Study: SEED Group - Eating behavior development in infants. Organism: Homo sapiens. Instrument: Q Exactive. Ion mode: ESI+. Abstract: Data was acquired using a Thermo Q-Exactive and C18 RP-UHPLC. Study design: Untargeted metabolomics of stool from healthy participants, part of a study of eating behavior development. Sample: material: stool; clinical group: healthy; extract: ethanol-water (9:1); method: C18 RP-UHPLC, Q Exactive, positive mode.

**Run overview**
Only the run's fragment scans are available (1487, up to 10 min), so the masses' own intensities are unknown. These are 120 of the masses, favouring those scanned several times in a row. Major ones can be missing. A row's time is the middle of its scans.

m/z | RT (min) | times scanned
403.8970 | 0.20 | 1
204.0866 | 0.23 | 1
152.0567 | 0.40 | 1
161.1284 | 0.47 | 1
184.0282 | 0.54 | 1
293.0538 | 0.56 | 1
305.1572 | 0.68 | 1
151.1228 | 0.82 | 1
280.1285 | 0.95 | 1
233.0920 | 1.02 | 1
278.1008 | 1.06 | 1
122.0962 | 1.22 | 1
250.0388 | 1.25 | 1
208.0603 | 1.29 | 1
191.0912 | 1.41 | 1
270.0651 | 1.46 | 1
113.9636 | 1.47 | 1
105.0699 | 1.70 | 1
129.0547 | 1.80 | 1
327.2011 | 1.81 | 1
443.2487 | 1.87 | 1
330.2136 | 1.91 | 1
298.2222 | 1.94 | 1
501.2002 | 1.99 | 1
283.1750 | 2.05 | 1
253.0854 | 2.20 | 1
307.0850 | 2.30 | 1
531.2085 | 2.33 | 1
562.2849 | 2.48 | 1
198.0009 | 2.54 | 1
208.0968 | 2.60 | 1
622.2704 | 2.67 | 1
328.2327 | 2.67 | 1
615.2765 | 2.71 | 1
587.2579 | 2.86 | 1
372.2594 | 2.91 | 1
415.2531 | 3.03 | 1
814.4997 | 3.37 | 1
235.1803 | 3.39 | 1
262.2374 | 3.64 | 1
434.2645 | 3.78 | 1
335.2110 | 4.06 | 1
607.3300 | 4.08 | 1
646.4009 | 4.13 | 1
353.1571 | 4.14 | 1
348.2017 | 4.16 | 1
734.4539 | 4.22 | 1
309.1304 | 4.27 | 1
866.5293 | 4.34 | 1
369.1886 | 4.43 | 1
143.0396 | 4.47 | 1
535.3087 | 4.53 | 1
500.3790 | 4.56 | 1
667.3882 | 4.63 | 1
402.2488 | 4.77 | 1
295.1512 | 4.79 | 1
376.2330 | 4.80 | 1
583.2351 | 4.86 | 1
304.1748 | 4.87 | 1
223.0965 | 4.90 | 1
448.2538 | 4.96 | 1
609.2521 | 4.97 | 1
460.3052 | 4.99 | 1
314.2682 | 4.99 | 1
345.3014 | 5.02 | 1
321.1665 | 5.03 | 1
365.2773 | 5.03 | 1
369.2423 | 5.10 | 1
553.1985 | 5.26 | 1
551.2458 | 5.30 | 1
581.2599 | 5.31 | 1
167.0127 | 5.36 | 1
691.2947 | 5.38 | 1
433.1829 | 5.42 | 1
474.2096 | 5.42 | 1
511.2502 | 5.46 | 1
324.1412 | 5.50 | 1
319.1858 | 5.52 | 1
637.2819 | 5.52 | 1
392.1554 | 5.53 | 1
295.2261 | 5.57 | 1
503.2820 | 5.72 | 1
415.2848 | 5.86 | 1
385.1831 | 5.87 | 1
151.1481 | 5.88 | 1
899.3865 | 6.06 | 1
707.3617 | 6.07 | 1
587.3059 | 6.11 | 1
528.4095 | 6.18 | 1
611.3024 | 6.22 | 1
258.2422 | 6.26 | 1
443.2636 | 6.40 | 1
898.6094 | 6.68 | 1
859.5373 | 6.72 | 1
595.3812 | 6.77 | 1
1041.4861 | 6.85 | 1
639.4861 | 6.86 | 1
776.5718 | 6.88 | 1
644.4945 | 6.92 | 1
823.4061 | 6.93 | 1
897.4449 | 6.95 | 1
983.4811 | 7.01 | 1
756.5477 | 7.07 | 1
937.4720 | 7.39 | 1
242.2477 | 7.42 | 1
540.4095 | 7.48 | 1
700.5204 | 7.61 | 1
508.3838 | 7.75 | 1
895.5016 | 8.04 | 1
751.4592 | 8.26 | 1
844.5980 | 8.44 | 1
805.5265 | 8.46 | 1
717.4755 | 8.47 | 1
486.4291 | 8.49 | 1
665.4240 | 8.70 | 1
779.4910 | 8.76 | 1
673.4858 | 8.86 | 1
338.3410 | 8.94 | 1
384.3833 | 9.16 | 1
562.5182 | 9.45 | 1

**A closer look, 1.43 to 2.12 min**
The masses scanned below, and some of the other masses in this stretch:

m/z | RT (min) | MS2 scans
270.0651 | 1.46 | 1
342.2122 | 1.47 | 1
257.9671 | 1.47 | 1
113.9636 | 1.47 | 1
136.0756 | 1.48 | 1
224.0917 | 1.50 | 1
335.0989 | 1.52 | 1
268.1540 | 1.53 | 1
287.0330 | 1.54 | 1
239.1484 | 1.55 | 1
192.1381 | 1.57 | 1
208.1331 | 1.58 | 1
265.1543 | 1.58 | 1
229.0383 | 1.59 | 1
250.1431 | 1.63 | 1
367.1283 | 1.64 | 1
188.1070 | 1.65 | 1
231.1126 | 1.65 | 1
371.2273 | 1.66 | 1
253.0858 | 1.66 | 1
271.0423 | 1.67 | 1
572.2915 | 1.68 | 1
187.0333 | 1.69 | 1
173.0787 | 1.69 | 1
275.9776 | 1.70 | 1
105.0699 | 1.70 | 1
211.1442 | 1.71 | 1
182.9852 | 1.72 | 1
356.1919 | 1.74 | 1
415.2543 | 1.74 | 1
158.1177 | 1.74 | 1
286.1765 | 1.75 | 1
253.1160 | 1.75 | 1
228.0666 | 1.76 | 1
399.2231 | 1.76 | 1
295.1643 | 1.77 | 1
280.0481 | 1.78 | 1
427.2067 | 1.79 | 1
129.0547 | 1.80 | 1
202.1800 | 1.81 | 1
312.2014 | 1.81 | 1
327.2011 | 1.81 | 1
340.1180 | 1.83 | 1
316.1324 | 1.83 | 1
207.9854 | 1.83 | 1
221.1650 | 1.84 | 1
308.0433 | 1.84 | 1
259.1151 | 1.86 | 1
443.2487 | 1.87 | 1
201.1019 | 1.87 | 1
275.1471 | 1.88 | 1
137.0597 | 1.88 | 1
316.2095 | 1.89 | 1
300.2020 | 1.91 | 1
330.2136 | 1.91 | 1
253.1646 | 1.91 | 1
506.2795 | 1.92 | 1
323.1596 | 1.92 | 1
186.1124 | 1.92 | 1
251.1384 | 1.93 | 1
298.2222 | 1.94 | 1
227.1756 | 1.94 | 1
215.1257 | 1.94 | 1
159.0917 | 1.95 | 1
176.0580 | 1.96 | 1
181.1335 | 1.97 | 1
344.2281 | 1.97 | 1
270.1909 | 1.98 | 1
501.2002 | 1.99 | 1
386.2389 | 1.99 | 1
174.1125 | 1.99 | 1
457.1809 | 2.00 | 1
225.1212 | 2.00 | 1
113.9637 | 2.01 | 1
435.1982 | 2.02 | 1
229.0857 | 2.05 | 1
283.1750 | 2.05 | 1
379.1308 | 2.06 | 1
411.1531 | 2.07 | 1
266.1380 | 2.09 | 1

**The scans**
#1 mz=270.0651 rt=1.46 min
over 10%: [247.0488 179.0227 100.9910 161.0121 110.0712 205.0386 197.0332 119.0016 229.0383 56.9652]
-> Likely calcium adduct ion: CaC10H16NO5+. Estimated probability 0.91.

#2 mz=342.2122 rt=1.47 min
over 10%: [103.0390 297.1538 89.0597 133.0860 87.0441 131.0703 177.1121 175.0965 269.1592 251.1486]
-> Tentatively CCOC(=O)COCCOCCOCCOCCOCCO or a related isomer (C14H28O8, [M+NH4]+). Estimated probability 0.51.
Possible structures for C14H28O8 [M+NH4]+ (probability):
- CCOC(=O)COCCOCCOCCOCCOCCO, p=0.42
- other, p=0.58
Peak assignments:
- 297.1538 C12H25O8+ loss of C2H7N
- 269.1592 C11H25O7+ loss of C3H7NO
- 251.1486 C11H23O6+ loss of C3H9NO2
- 177.1121 C8H17O4+
- 175.0965 C8H15O4+
- 131.0703 C6H11O3+
- 103.0390 C4H7O3+
- 89.0597 C4H9O2+
- 87.0441 C4H7O2+

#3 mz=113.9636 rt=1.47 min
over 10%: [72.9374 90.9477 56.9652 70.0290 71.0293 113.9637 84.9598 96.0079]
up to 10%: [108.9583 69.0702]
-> Likely iron adduct ion: FeC2H4NO+. Estimated probability 0.97.

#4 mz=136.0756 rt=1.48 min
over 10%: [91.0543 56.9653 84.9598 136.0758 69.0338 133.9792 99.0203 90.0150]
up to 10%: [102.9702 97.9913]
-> The ion is C8H10NO+.

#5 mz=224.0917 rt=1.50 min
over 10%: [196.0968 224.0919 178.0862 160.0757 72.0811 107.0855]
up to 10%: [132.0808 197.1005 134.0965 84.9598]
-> C11H14NO4+; most likely C11H13NO4 as [M+H]+. No structure assigned. Estimated probability 0.84.
Peak assignments:
- 224.0919 precursor
- 196.0968 C10H14NO3+ loss of CO
- 178.0862 C10H12NO2+ loss of CH2O2
- 160.0757 C10H10NO+ loss of CH2O2 + H2O
- 134.0965 C9H12N+ loss of C2H2O4
- 132.0808 C9H10N+ loss of C2H4O4
- 107.0855 C8H11+
- 72.0811 C4H10N+

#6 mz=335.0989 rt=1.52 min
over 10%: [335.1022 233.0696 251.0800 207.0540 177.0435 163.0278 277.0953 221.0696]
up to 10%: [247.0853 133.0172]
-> Reads as metal adduct ion. Estimated probability 0.61.

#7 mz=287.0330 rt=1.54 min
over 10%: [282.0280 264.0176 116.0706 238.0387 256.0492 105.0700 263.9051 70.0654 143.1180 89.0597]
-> By mass alone: 105.0700 C8H9+, 89.0597 C4H9O2+, 70.0654 C4H8N+.

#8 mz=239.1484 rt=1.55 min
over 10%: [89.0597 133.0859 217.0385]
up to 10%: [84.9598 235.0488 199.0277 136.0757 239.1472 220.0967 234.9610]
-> Likely pentaethylene glycol, OCCOCCOCCOCCOCCO (C10H22O6, [M+H]+). Estimated probability 0.82.
Possible structures for C10H22O6 [M+H]+ (probability):
- pentaethylene glycol, OCCOCCOCCOCCOCCO, p=0.82
- other, p=0.18
Peak assignments:
- 239.1472 precursor
- 89.0597 C4H9O2+

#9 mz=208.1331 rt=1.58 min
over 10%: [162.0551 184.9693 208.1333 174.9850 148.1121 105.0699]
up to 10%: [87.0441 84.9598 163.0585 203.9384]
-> The ion is C12H18NO2+. A better scan would help confirm this. Much of the strong signal is not assigned to this ion.

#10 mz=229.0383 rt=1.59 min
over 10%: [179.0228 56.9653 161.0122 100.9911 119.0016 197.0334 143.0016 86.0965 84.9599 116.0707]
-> Likely calcium adduct ion: CaC8H13O5+. Estimated probability 0.74.

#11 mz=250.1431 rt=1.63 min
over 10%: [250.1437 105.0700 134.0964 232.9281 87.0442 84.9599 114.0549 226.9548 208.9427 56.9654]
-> Best ion formula, uncertain: C14H20NO3+. Estimated probability 0.63.
Peak assignments:
- 250.1437 precursor
- 134.0964 C9H12N+
- 114.0549 C5H8NO2+
- 105.0700 C8H9+
- 87.0442 C4H7O2+

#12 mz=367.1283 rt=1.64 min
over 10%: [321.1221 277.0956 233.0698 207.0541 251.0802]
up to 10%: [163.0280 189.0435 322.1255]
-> Precursor loses CH2O2 to 321.1221. Ranked ion formulas (unconfirmed): C12H23N4O7S+, score 0.14.

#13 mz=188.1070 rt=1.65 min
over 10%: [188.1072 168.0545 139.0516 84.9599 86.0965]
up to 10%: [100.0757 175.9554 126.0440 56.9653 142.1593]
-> Best ion formula, uncertain: C12H14NO+. A better scan would help confirm this.

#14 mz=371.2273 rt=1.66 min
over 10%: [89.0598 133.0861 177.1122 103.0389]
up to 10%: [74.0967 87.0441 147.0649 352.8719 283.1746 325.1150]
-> Likely Octaethylene glycol, OCCOCCOCCOCCOCCOCCOCCOCCO (C16H34O9, [M+H]+). Estimated probability 0.88. Class: Organooxygen compounds.
Possible structures for C16H34O9 [M+H]+ (probability):
- Octaethylene glycol, OCCOCCOCCOCCOCCOCCOCCOCCO, p=0.88
- other, p=0.12
Peak assignments:
- 283.1746 C12H27O7+ loss of C4H8O2
- 177.1122 C8H17O4+
- 147.0649 C6H11O4+
- 103.0389 C4H7O3+
- 89.0598 C4H9O2+
- 87.0441 C4H7O2+

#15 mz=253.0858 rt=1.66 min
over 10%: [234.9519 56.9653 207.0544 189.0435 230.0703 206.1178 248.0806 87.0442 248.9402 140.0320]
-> Likely calcium adduct ion: CaC10H17N2O3+. Estimated probability 0.61.

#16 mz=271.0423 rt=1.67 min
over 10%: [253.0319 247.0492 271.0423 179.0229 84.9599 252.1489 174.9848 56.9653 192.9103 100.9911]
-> C9H12NaO8+; most likely C9H12O8 as [M+Na]+. No structure assigned. Much of the strong signal is not assigned to this ion.

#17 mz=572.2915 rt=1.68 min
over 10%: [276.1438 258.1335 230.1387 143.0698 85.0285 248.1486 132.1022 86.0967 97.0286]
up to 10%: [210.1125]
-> Best ion formula, uncertain: C24H46NO14+. Estimated probability 0.75.
Peak assignments:
- 276.1438 C12H22NO6+
- 258.1335 C12H20NO5+
- 248.1486 C11H22NO5+
- 230.1387 C11H20NO4+
- 210.1125 C11H16NO3+
- 143.0698 C7H11O3+
- 132.1022 C6H14NO2+
- 97.0286 C5H5O2+
- 86.0967 C5H12N+
- 85.0285 C4H5O2+

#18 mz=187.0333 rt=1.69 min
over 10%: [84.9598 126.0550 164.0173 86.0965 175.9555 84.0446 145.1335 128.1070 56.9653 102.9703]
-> By mass alone: 84.0446 C4H6NO+. Often a marker: 84.0446 (glutamate or glutamine fragment); isomers are possible.

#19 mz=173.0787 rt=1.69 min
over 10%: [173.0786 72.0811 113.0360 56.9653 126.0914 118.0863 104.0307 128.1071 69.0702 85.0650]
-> No annotation.

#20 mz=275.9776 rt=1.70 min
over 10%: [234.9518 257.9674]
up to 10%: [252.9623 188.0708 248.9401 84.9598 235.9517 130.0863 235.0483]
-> Reads as inorganic or metal-containing ion. Estimated probability 0.80.

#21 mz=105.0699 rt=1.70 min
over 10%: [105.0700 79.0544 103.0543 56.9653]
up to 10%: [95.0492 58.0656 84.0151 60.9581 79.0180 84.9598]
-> The ion is C8H9+.

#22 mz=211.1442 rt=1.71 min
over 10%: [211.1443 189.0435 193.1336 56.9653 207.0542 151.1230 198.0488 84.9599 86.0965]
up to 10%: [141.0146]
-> The ion is C11H19N2O2+.

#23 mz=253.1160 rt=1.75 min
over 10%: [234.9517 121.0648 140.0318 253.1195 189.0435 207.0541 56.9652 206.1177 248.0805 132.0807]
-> Not annotated.

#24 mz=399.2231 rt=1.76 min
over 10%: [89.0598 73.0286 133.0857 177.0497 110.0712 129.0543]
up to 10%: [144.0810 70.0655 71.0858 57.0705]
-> C17H35O10+; most likely C17H34O10 as [M+H]+. No structure assigned. A better scan would help confirm this. Estimated probability 0.84.
Possible structures for C17H34O10 [M+H]+ (probability):
- O=COCCOCCOCCOCCOCCOCCOCCOCCO (in silico), p=0.13
- O=C(O)CCOCCOCCOCCOCCOCCOCCOCCO, p=0.12
- other, p=0.75
Peak assignments:
- 129.0543 C6H9O3+
- 89.0598 C4H9O2+
- 73.0286 C3H5O2+
- 71.0858 C5H11+
- 57.0705 C4H9+

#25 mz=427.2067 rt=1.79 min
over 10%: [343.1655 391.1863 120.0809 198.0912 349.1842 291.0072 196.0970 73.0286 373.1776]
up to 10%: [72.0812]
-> C20H31N2O8+; most likely C20H30N2O8 as [M+H]+. No structure assigned. Estimated probability 0.91. Class: Carboxylic acids and derivatives.
Possible structures for C20H30N2O8 [M+H]+ (probability):
- CC(C)C(NC(=O)C(Cc1ccccc1)NCC(=O)C(O)C(O)C(O)CO)C(=O)O (in silico), p=0.13
- other, p=0.87
Peak assignments:
- 391.1863 C20H27N2O6+ loss of 2 H2O
- 373.1776 C20H25N2O5+ loss of 3 H2O
- 349.1842 C16H29O8+ loss of C4H2N2
- 343.1655 C19H23N2O4+
- 198.0912 C13H12NO+
- 196.0970 C10H14NO3+
- 120.0809 C8H10N+
- 73.0286 C3H5O2+
- 72.0812 C4H10N+

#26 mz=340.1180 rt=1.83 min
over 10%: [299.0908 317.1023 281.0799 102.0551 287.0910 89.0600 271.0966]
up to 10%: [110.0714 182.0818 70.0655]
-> By mass alone: 102.0551 C4H8NO2+, 89.0600 C4H9O2+, 70.0655 C4H8N+.

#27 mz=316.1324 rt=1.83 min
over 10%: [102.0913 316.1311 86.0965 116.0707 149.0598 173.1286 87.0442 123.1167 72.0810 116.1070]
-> Ranked ion formulas (unconfirmed): C21H18NO2+, score 0.52; C13H22N3O4S+, score 0.21. Under C21H18NO2+: fragment formulas: 149.0598 C9H9O2+, 116.0707 C5H10NO2+, 87.0442 C4H7O2+.

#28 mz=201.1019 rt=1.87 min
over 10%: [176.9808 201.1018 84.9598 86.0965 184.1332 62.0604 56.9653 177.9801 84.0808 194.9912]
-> By mass alone: 86.0965 C5H12N+, 84.0808 C5H10N+, 62.0604 C2H8NO+. Often a marker: 86.0965 (leucine or isoleucine immonium), 84.0808 (lysine or pipecolate immonium); isomers are possible.

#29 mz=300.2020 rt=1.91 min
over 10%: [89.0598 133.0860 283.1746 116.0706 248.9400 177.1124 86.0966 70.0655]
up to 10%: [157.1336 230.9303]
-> The ion is C12H30NO7+. Estimated probability 1.00. Class: Organooxygen compounds.
Peak assignments:
- 283.1746 C12H27O7+ loss of NH3
- 89.0598 C4H9O2+

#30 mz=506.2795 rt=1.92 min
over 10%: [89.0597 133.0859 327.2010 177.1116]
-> C20H44NO13+; most likely C20H40O13 as [M+NH4]+. No structure assigned. Estimated probability 0.96. Class: Organooxygen compounds.
Possible structures for C20H40O13 [M+NH4]+ (probability):
- OCCOCCOCCOCCOCCOCCOCCOC1OC(CO)C(O)C(O)C1O (in silico), p=0.20
- other, p=0.80
Peak assignments:
- 327.2010 C14H31O8+
- 177.1116 C8H17O4+
- 89.0597 C4H9O2+

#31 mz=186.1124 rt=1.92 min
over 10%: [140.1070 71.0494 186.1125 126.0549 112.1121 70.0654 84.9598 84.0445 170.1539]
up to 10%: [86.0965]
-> The ion is C9H16NO3+. Estimated probability 1.00.
Peak assignments:
- 186.1125 precursor
- 140.1070 C8H14NO+ loss of CH2O2
- 126.0549 C6H8NO2+ loss of C3H8O
- 112.1121 C7H14N+ loss of C2H2O3
- 86.0965 C5H12N+
- 84.0445 C4H6NO+
- 71.0494 C4H7O+
- 70.0654 C4H8N+

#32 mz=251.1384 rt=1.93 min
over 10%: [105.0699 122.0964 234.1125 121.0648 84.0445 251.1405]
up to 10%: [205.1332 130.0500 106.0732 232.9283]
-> C13H19N2O3+; most likely C13H18N2O3 as [M+H]+. No structure assigned. Estimated probability 0.96.
Possible structures for C13H18N2O3 [M+H]+ (probability):
- 2-amino-5-oxo-5-(2-phenylethylamino)pentanoic acid, NC(CCC(=O)NCCc1ccccc1)C(=O)O (in silico), p=0.23
- other, p=0.77
Peak assignments:
- 251.1405 precursor
- 234.1125 C13H16NO3+ loss of NH3
- 205.1332 C12H17N2O+ loss of CH2O2
- 130.0500 C5H8NO3+
- 122.0964 C8H12N+
- 121.0648 C8H9O+
- 105.0699 C8H9+
- 84.0445 C4H6NO+

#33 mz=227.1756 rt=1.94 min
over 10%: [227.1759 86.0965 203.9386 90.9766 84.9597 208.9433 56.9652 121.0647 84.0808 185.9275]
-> Best ion formula, uncertain: C12H23N2O2+.

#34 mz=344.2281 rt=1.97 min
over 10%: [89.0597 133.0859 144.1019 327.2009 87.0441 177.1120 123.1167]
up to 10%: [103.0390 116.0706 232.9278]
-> The ion is C14H34NO8+. Estimated probability 1.00. Class: Organooxygen compounds.
Peak assignments:
- 327.2009 C14H31O8+ loss of NH3
- 177.1120 C8H17O4+
- 123.1167 C9H15+
- 103.0390 C4H7O3+
- 89.0597 C4H9O2+
- 87.0441 C4H7O2+

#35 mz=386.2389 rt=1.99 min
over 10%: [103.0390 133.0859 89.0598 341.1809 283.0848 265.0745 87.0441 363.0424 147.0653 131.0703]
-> C16H36NO9+; most likely C16H32O9 as [M+NH4]+. No structure assigned. Estimated probability 0.93.
Possible structures for C16H32O9 [M+NH4]+ (probability):
- CCOC(=O)COCCOCCOCCOCCOCCOCCO, p=0.14
- other, p=0.86
Peak assignments:
- 341.1809 C14H29O9+ loss of C2H7N
- 147.0653 C6H11O4+
- 131.0703 C6H11O3+
- 103.0390 C4H7O3+
- 89.0598 C4H9O2+
- 87.0441 C4H7O2+

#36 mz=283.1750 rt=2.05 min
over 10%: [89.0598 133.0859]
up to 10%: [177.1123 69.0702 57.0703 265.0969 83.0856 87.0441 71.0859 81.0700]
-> Formula C12H26O7, ion [M+H]+. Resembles Hexaethylene glycol (OCCOCCOCCOCCOCCOCCO) but not peak for peak; possibly an isomer.
Peak assignments:
- 177.1123 C8H17O4+
- 89.0598 C4H9O2+
- 87.0441 C4H7O2+

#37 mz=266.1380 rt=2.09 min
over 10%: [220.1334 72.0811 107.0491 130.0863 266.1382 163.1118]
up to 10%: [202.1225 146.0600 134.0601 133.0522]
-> The ion is C14H20NO4+. Estimated probability 0.99.
Peak assignments:
- 266.1382 precursor
- 220.1334 C13H18NO2+ loss of CH2O2
- 202.1225 C13H16NO+ loss of CH2O2 + H2O
- 163.1118 C11H15O+
- 146.0600 C9H8NO+
- 134.0601 C8H8NO+
- 130.0863 C6H12NO2+
- 107.0491 C7H7O+
- 72.0811 C4H10N+

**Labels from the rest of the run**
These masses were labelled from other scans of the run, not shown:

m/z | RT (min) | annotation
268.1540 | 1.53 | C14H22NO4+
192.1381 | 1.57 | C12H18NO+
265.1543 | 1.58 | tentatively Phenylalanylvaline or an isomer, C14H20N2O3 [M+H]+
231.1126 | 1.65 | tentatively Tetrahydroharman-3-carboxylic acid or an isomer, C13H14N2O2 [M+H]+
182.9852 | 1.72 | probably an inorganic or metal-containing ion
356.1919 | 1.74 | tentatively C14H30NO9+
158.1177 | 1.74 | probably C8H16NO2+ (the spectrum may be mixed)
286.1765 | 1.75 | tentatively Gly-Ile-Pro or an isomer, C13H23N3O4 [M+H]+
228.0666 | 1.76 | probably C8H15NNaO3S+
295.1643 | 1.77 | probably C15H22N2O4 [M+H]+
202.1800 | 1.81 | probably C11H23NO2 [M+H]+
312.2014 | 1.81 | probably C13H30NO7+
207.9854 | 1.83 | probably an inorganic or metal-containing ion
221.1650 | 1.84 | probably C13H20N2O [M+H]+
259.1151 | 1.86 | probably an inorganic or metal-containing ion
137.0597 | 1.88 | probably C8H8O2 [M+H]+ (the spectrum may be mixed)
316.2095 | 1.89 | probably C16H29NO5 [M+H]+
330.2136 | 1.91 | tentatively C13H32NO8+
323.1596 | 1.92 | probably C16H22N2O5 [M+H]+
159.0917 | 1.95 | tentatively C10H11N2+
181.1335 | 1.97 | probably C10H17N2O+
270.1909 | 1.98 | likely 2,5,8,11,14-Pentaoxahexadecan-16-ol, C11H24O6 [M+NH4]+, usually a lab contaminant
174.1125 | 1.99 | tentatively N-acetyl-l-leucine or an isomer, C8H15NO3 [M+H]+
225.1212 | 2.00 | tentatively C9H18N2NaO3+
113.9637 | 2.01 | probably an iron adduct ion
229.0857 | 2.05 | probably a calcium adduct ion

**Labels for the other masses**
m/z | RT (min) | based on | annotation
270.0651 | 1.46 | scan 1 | probably a calcium adduct ion
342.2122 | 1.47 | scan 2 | tentatively CCOC(=O)COCCOCCOCCOCCOCCO or an isomer, C14H28O8 [M+NH4]+, usually a lab contaminant
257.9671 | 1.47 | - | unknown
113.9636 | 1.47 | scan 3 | probably an iron adduct ion
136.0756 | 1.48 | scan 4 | probably C8H10NO+
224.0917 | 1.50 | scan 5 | probably C11H13NO4 [M+H]+
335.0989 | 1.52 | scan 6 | probably a metal adduct ion
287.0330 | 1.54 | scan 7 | unknown
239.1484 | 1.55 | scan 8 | likely pentaethylene glycol, C10H22O6 [M+H]+, usually a lab contaminant
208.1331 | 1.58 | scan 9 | probably C12H18NO2+ (the spectrum may be mixed)
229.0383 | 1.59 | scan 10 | probably a calcium adduct ion
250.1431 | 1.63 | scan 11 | tentatively C14H20NO3+
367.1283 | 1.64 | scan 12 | unknown
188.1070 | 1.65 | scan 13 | tentatively C12H14NO+
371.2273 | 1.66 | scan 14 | likely Octaethylene glycol, C16H34O9 [M+H]+, usually a lab contaminant
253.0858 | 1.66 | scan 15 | probably a calcium adduct ion
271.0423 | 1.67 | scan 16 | probably C9H12O8 [M+Na]+ (the spectrum may be mixed)
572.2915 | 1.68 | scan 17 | tentatively C24H46NO14+
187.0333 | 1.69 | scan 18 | unknown
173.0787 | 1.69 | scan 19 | unknown
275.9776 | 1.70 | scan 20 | probably an inorganic or metal-containing ion
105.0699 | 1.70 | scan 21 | probably C8H9+
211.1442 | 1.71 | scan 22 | probably C11H19N2O2+
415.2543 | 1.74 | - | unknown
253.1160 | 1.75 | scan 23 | unknown
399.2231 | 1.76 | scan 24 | probably C17H34O10 [M+H]+
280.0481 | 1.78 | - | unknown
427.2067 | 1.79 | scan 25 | probably C20H30N2O8 [M+H]+
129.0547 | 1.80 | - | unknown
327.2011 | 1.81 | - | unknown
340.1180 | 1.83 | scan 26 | unknown
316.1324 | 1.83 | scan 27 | unknown
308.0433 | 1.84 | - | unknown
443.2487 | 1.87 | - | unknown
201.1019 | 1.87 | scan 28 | unknown
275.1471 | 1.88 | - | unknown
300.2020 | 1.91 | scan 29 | C12H30NO7+
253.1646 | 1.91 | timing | probably [M+H]+ of the molecule that gives 270.1909 (likely 2,5,8,11,14-Pentaoxahexadecan-16-ol), usually a lab contaminant
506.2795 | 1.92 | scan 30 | probably C20H40O13 [M+NH4]+
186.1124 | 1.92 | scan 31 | C9H16NO3+
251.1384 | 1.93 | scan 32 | probably C13H18N2O3 [M+H]+
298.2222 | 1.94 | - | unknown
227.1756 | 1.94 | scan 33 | tentatively C12H23N2O2+
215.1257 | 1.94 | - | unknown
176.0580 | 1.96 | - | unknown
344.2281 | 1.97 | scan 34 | C14H34NO8+
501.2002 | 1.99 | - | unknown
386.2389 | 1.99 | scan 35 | probably C16H32O9 [M+NH4]+
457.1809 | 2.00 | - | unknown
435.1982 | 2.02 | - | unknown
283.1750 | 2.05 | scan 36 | tentatively Hexaethylene glycol or an isomer, C12H26O7 [M+H]+, usually a lab contaminant
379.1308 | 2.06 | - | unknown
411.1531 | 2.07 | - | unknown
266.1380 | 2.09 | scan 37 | C14H20NO4+

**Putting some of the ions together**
- At 1.98 min, 2 masses probably come from one molecule, likely 2,5,8,11,14-Pentaoxahexadecan-16-ol (C11H24O6), usually a lab contaminant: 270.1909 [M+NH4]+ and 253.1646 [M+H]+.